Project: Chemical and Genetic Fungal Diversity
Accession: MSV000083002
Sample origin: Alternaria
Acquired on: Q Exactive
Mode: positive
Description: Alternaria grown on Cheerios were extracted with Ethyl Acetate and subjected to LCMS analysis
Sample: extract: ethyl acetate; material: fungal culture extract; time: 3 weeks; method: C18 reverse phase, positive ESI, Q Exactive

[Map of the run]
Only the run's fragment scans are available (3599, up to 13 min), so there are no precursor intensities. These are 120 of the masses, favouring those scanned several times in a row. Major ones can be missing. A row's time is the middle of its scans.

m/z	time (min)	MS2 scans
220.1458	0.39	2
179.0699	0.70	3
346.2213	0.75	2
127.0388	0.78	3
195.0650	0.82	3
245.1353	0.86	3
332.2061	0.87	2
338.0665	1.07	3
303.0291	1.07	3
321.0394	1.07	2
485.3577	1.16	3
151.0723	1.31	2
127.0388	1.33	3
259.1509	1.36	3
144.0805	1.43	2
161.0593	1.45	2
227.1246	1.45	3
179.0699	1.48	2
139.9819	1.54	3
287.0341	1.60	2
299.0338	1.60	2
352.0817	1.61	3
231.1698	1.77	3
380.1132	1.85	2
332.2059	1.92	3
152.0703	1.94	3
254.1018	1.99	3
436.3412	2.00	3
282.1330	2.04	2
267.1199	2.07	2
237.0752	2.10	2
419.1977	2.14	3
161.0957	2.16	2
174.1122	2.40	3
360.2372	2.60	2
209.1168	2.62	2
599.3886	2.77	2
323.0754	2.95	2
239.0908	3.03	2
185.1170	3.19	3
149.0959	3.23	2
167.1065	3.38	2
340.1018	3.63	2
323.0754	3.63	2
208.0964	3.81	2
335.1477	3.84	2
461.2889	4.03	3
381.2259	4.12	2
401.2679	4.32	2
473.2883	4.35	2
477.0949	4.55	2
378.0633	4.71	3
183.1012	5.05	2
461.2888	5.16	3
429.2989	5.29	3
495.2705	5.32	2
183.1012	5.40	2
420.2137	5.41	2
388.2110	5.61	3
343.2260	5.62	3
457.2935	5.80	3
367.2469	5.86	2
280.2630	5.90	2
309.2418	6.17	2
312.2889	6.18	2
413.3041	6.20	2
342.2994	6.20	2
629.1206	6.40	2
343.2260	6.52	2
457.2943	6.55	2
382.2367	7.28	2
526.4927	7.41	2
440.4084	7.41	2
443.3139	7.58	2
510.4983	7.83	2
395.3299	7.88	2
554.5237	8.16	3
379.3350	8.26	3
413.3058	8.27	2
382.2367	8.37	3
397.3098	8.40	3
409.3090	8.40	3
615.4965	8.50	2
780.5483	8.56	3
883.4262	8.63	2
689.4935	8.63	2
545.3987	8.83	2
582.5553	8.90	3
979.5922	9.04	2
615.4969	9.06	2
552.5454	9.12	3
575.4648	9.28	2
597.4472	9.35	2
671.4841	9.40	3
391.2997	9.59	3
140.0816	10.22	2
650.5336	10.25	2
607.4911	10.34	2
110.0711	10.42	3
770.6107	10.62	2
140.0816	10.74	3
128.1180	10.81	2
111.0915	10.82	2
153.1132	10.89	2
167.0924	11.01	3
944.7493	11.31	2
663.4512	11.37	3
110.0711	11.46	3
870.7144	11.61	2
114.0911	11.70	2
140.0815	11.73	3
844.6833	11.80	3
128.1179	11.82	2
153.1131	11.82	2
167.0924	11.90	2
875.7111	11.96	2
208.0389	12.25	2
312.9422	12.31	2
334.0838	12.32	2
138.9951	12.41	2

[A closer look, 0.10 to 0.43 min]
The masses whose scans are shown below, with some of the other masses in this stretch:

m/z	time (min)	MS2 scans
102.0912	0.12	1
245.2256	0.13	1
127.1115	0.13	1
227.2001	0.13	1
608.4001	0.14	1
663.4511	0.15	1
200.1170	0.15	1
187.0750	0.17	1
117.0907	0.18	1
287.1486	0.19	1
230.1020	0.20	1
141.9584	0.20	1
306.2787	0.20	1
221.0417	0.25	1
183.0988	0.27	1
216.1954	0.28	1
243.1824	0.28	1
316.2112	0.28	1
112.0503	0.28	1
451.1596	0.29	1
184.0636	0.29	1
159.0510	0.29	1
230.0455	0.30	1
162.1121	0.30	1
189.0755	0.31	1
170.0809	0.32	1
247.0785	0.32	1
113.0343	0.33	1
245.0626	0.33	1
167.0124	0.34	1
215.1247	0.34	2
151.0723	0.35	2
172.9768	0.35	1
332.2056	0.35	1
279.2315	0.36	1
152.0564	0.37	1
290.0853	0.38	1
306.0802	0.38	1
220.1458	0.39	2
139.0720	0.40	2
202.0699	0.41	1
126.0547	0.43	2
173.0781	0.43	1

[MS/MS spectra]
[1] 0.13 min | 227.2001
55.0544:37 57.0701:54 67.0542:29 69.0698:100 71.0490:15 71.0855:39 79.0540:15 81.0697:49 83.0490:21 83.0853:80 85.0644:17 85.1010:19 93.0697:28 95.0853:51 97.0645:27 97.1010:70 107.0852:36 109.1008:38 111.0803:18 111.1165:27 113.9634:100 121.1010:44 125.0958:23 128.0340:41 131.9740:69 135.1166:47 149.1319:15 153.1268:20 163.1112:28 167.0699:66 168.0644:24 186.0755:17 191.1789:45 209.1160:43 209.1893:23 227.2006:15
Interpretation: The ion is C14H27O2+. Class: Fatty Acyls.
Peaks: 227.2006 = C14H27O2+ precursor; 209.1893 = C14H25O+; 191.1789 = C14H23+; 153.1268 = C10H17O+; 149.1319 = C11H17+; 125.0958 = C8H13O+; 111.1165 = C8H15+; 111.0803 = C7H11O+; 109.1008 = C8H13+; 107.0852 = C8H11+; 97.1010 = C7H13+; 97.0645 = C6H9O+; 95.0853 = C7H11+; 93.0697 = C7H9+; 85.1010 = C6H13+; 85.0644 = C5H9O+; 83.0853 = C6H11+; 83.0490 = C5H7O+; 81.0697 = C6H9+; 79.0540 = C6H7+; 71.0855 = C5H11+; 71.0490 = C4H7O+; 69.0698 = C5H9+; 67.0542 = C5H7+; 57.0701 = C4H9+; 55.0544 = C4H7+

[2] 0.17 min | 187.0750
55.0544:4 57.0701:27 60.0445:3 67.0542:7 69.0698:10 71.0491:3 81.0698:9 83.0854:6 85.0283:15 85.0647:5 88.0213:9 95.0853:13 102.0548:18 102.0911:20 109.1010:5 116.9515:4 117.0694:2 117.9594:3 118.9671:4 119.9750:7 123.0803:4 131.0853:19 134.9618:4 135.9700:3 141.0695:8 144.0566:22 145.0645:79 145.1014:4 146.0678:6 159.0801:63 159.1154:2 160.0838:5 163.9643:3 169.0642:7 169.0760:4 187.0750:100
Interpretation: Tentative composition C12H11O2+.
Peaks: 187.0750 = C12H11O2+ precursor; 169.0642 = C12H9O+; 159.0801 = C11H11O+; 145.0645 = C10H9O+; 144.0566 = C10H8O+•; 141.0695 = C11H9+; 131.0853 = C10H11+; 85.0283 = C4H5O2+; 67.0542 = C5H7+; 55.0544 = C4H7+

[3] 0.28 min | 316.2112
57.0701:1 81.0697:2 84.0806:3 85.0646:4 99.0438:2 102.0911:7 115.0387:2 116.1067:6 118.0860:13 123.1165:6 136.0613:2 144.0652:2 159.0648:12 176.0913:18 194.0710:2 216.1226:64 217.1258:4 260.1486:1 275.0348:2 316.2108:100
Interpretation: [M+H]+ of C16H29NO5; best candidate, uncertain: COC(=O)CCC(=O)OCCN1C(C)(C)CC(O)CC1(C)C.
Peaks: 316.2108 = C16H30NO5+ precursor; 216.1226 = C10H18NO4+; 176.0913 = C7H14NO4+; 159.0648 = C7H11O4+; 123.1165 = C9H15+; 118.0860 = C5H12NO2+; 116.1067 = C6H14NO+; 102.0911 = C5H12NO+; 85.0646 = C5H9O+; 84.0806 = C5H10N+
Possible structures for C16H29NO5 [M+H]+ (probability): COC(=O)CCC(=O)OCCN1C(C)(C)CC(O)CC1(C)C (63%); C=C(CC(=O)OC)OOCCN1C(C)(C)CC(O)CC1(C)C (6%); COC(=O)CCC(=O)OCCN1C(C)(C)CCC(O)C1(C)C (3%); none of these (28%)

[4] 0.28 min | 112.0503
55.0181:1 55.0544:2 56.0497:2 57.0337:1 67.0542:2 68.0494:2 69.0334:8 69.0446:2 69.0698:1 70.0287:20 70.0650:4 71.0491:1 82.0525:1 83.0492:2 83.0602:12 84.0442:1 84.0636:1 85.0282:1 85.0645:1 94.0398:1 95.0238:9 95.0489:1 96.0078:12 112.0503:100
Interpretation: Ion C4H6N3O+, likely [M+H]+ of C4H5N3O; structure open.

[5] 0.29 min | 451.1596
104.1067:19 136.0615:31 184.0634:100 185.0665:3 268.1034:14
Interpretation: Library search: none. Formula: undetermined. Fragments with one fitting formula: 136.0615 C5H6N5+, 104.1067 C5H14NO+.

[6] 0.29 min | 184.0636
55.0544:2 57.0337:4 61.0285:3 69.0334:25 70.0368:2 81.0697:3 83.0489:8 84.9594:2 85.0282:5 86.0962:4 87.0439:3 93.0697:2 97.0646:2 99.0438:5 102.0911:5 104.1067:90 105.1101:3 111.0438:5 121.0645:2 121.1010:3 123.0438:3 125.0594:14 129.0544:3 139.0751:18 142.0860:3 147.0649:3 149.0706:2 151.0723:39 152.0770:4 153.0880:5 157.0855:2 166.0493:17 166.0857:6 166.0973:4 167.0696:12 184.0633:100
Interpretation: [M+H]+ of C5H13NO4S; best candidate, uncertain: choline sulfate, C[N+](C)(C)CCOS(=O)(=O)[O-]. Class: Organic sulfuric acids and derivatives. A better scan would help confirm this.
Peaks: 184.0633 = C5H14NO4S+ precursor; 104.1067 = C5H14NO+; 102.0911 = C5H12NO+; 99.0438 = C5H7O2+; 85.0282 = C4H5O2+; 83.0489 = C5H7O+; 69.0334 = C4H5O+; 57.0337 = C3H5O+
Possible structures for C5H13NO4S [M+H]+ (probability): choline sulfate, C[N+](C)(C)CCOS(=O)(=O)[O-] (66%); none of these (34%)

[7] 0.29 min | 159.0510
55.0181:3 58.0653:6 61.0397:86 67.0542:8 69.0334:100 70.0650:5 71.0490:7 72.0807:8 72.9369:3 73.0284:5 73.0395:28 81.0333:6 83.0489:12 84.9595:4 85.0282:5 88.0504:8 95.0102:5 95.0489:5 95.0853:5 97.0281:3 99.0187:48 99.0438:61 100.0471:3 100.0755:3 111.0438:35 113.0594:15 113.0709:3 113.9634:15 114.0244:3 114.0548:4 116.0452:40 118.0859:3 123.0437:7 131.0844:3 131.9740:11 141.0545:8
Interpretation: Ion C4H7N4O3+, likely [M+H]+ of C4H6N4O3; structure open.

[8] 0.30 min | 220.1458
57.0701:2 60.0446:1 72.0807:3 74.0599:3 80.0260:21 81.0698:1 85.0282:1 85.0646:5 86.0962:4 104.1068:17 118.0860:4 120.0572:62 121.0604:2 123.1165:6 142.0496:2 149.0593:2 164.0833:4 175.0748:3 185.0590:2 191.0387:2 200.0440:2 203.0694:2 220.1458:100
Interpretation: Ion C11H23ClNO+, likely [M+H]+ of C11H22ClNO; structure open.
Peaks: 220.1458 = C11H23ClNO+ precursor; 164.0833 = C7H15ClNO+; 123.1165 = C9H15+; 120.0572 = C5H11ClN+; 104.1068 = C5H14NO+; 86.0962 = C5H12N+; 85.0646 = C5H9O+; 80.0260 = C2H7ClN+; 74.0599 = C3H8NO+; 72.0807 = C4H10N+
Possible structures for C11H22ClNO [M+H]+ (probability): CC1(C)CC(O)CC(C)(C)N1CCCl (in silico) (13%); none of these (87%)

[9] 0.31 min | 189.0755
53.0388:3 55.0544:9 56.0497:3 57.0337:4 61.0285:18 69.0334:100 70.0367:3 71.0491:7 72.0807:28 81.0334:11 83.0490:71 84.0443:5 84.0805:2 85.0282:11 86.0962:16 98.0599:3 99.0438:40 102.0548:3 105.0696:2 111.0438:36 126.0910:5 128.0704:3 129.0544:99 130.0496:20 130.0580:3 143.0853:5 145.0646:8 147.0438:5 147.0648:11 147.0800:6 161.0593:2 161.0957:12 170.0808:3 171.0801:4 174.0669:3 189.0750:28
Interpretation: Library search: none. Formula: undetermined. Losses from the precursor: C2H2O to 147.0648, C2H4O2 to 129.0544. Fragments with one fitting formula: 147.0648 C6H11O4+, 130.0496 C5H8NO3+, 129.0544 C6H9O3+, 111.0438 C6H7O2+, 99.0438 C5H7O2+, 85.0282 C4H5O2+, 83.0490 C5H7O+, 81.0334 C5H5O+, 71.0491 C4H7O+, 69.0334 C4H5O+, 61.0285 C2H5O2+, 55.0544 C4H7+.

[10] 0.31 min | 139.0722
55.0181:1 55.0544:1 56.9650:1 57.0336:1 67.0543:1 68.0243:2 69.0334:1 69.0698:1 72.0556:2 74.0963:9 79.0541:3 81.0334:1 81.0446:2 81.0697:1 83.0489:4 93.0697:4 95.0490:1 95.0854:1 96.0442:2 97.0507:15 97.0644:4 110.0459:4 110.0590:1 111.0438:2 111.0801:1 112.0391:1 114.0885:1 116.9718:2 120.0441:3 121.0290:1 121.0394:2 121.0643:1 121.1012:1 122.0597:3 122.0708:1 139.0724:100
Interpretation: The ion is C4H7N6+. A better scan would help confirm this.

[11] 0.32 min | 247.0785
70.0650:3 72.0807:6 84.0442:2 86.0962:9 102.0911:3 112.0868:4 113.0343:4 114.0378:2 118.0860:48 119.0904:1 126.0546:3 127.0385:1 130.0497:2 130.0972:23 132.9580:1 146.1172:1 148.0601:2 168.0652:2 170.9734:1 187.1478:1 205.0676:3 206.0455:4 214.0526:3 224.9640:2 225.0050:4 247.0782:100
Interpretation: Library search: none. Formula: undetermined. Fragments with one fitting formula: 126.0546 C6H8NO2+, 113.0343 C4H5N2O2+, 112.0868 C5H10N3+, 72.0807 C4H10N+, 70.0650 C4H8N+.

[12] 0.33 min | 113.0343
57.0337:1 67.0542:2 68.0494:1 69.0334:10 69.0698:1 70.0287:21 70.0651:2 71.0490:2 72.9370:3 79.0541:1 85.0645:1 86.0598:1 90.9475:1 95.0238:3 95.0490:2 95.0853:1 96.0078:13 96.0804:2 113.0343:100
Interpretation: Likely Uracil, O=c1cc[nH]c(=O)[nH]1 (C4H4N2O2, [M+H]+). Class: Diazines.
Peaks: 113.0343 = C4H5N2O2+ precursor; 96.0078 = C4H2NO2+; 95.0238 = C4H3N2O+; 70.0287 = C3H4NO+
Possible structures for C4H4N2O2 [M+H]+ (probability): Uracil, O=c1cc[nH]c(=O)[nH]1 (78%); none of these (22%)

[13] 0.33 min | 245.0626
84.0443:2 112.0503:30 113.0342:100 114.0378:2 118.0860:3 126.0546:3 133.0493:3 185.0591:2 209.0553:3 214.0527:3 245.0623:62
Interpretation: The ion is C8H14NaO7+. Another ion of the same compound would help confirm this. Some main peaks are unassigned, so the spectrum may be mixed.

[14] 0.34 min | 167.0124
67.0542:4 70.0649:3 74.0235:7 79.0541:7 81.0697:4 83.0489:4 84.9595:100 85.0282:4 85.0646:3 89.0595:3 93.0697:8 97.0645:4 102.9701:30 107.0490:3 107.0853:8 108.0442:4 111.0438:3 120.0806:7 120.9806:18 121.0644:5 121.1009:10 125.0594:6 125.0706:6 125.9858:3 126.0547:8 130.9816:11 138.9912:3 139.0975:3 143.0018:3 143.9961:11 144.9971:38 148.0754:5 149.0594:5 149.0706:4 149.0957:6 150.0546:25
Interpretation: Likely inorganic or metal-containing ion. A better scan would help confirm this.

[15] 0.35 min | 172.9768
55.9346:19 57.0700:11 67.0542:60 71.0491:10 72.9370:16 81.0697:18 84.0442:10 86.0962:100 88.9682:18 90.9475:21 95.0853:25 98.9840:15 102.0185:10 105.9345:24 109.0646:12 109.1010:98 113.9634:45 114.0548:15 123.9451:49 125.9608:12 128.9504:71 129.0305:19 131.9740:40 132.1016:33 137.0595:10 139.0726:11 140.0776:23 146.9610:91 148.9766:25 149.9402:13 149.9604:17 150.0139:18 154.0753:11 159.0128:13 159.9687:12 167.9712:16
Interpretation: Likely iron adduct ion: FeC4H7NO3+.

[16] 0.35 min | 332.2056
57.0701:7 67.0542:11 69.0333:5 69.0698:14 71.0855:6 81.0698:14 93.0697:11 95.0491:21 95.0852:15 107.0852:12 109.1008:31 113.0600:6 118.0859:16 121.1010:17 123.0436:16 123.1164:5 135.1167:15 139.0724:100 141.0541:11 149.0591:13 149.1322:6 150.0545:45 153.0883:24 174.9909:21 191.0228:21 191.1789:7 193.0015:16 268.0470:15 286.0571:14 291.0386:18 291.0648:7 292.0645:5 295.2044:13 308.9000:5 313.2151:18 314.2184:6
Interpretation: Tentative composition C16H30NO6+. A better scan would help confirm this.
Peaks: 191.1789 = C14H23+; 150.0545 = C8H8NO2+; 149.1322 = C11H17+; 149.0591 = C9H9O2+; 141.0541 = C7H9O3+; 135.1167 = C10H15+; 123.1164 = C9H15+; 123.0436 = C7H7O2+; 113.0600 = C6H9O2+; 109.1008 = C8H13+; 107.0852 = C8H11+; 95.0852 = C7H11+; 95.0491 = C6H7O+; 93.0697 = C7H9+; 81.0698 = C6H9+; 71.0855 = C5H11+; 69.0698 = C5H9+; 69.0333 = C4H5O+; 67.0542 = C5H7+; 57.0701 = C4H9+

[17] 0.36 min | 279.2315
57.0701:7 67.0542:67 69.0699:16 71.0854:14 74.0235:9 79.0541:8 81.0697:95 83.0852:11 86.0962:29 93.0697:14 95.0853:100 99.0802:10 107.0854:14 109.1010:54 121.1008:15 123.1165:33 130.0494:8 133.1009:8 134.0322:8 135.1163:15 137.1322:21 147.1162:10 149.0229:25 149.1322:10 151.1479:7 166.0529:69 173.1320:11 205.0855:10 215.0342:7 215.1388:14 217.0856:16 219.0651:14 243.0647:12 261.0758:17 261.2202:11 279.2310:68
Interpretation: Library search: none. Formula: undetermined. Losses from the precursor: H2O to 261.2202. Fragments with one fitting formula: 151.1479 C11H19+, 149.1322 C11H17+, 147.1162 C11H15+, 137.1322 C10H17+, 135.1163 C10H15+, 133.1009 C10H13+, 123.1165 C9H15+, 109.1010 C8H13+, 107.0854 C8H11+, 99.0802 C6H11O+, 95.0853 C7H11+, 93.0697 C7H9+, 86.0962 C5H12N+, 83.0852 C6H11+, 81.0697 C6H9+, 79.0541 C6H7+, 74.0235 C2H4NO2+, 71.0854 C5H11+, 69.0699 C5H9+, 67.0542 C5H7+, 57.0701 C4H9+.

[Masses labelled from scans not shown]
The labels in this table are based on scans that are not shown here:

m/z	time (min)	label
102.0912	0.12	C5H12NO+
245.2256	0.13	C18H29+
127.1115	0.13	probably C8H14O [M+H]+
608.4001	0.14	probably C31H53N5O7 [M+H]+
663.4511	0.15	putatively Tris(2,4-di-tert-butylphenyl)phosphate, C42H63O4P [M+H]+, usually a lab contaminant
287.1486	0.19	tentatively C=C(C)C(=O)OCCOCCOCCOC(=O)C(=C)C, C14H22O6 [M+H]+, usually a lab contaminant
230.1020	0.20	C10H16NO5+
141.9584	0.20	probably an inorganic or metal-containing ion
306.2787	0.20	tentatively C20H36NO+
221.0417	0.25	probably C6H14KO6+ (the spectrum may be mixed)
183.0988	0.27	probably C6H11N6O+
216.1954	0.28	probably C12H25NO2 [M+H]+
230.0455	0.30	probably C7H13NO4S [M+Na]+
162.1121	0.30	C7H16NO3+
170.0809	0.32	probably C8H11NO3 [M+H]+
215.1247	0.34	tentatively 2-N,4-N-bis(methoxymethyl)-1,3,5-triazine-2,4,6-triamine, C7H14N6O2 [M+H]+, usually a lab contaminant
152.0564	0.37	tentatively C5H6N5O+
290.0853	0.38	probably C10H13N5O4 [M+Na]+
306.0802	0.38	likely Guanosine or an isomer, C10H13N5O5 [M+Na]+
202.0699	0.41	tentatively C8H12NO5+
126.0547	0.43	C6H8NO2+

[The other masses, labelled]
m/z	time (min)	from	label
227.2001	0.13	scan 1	C14H27O2+
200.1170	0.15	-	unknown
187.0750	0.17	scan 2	tentatively C12H11O2+
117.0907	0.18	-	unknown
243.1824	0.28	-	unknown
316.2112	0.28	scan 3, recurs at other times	tentatively COC(=O)CCC(=O)OCCN1C(C)(C)CC(O)CC1(C)C, C16H29NO5 [M+H]+, usually a lab contaminant (perhaps background, or a peak's tail)
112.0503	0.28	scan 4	probably C4H5N3O [M+H]+
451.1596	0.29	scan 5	unknown
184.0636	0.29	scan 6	tentatively choline sulfate, C5H13NO4S [M+H]+
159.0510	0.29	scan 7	probably C4H6N4O3 [M+H]+
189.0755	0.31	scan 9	unknown
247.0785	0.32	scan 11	unknown
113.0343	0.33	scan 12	likely Uracil, C4H4N2O2 [M+H]+
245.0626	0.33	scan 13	probably C8H14NaO7+ (the spectrum may be mixed)
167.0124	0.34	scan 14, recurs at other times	probably an inorganic or metal-containing ion (perhaps background, or a peak's tail)
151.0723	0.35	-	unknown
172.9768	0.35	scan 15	probably an iron adduct ion
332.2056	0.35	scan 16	tentatively C16H30NO6+
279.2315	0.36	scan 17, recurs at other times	unknown (perhaps background, or a peak's tail)
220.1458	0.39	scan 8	probably C11H22ClNO [M+H]+
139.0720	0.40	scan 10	probably C4H7N6+
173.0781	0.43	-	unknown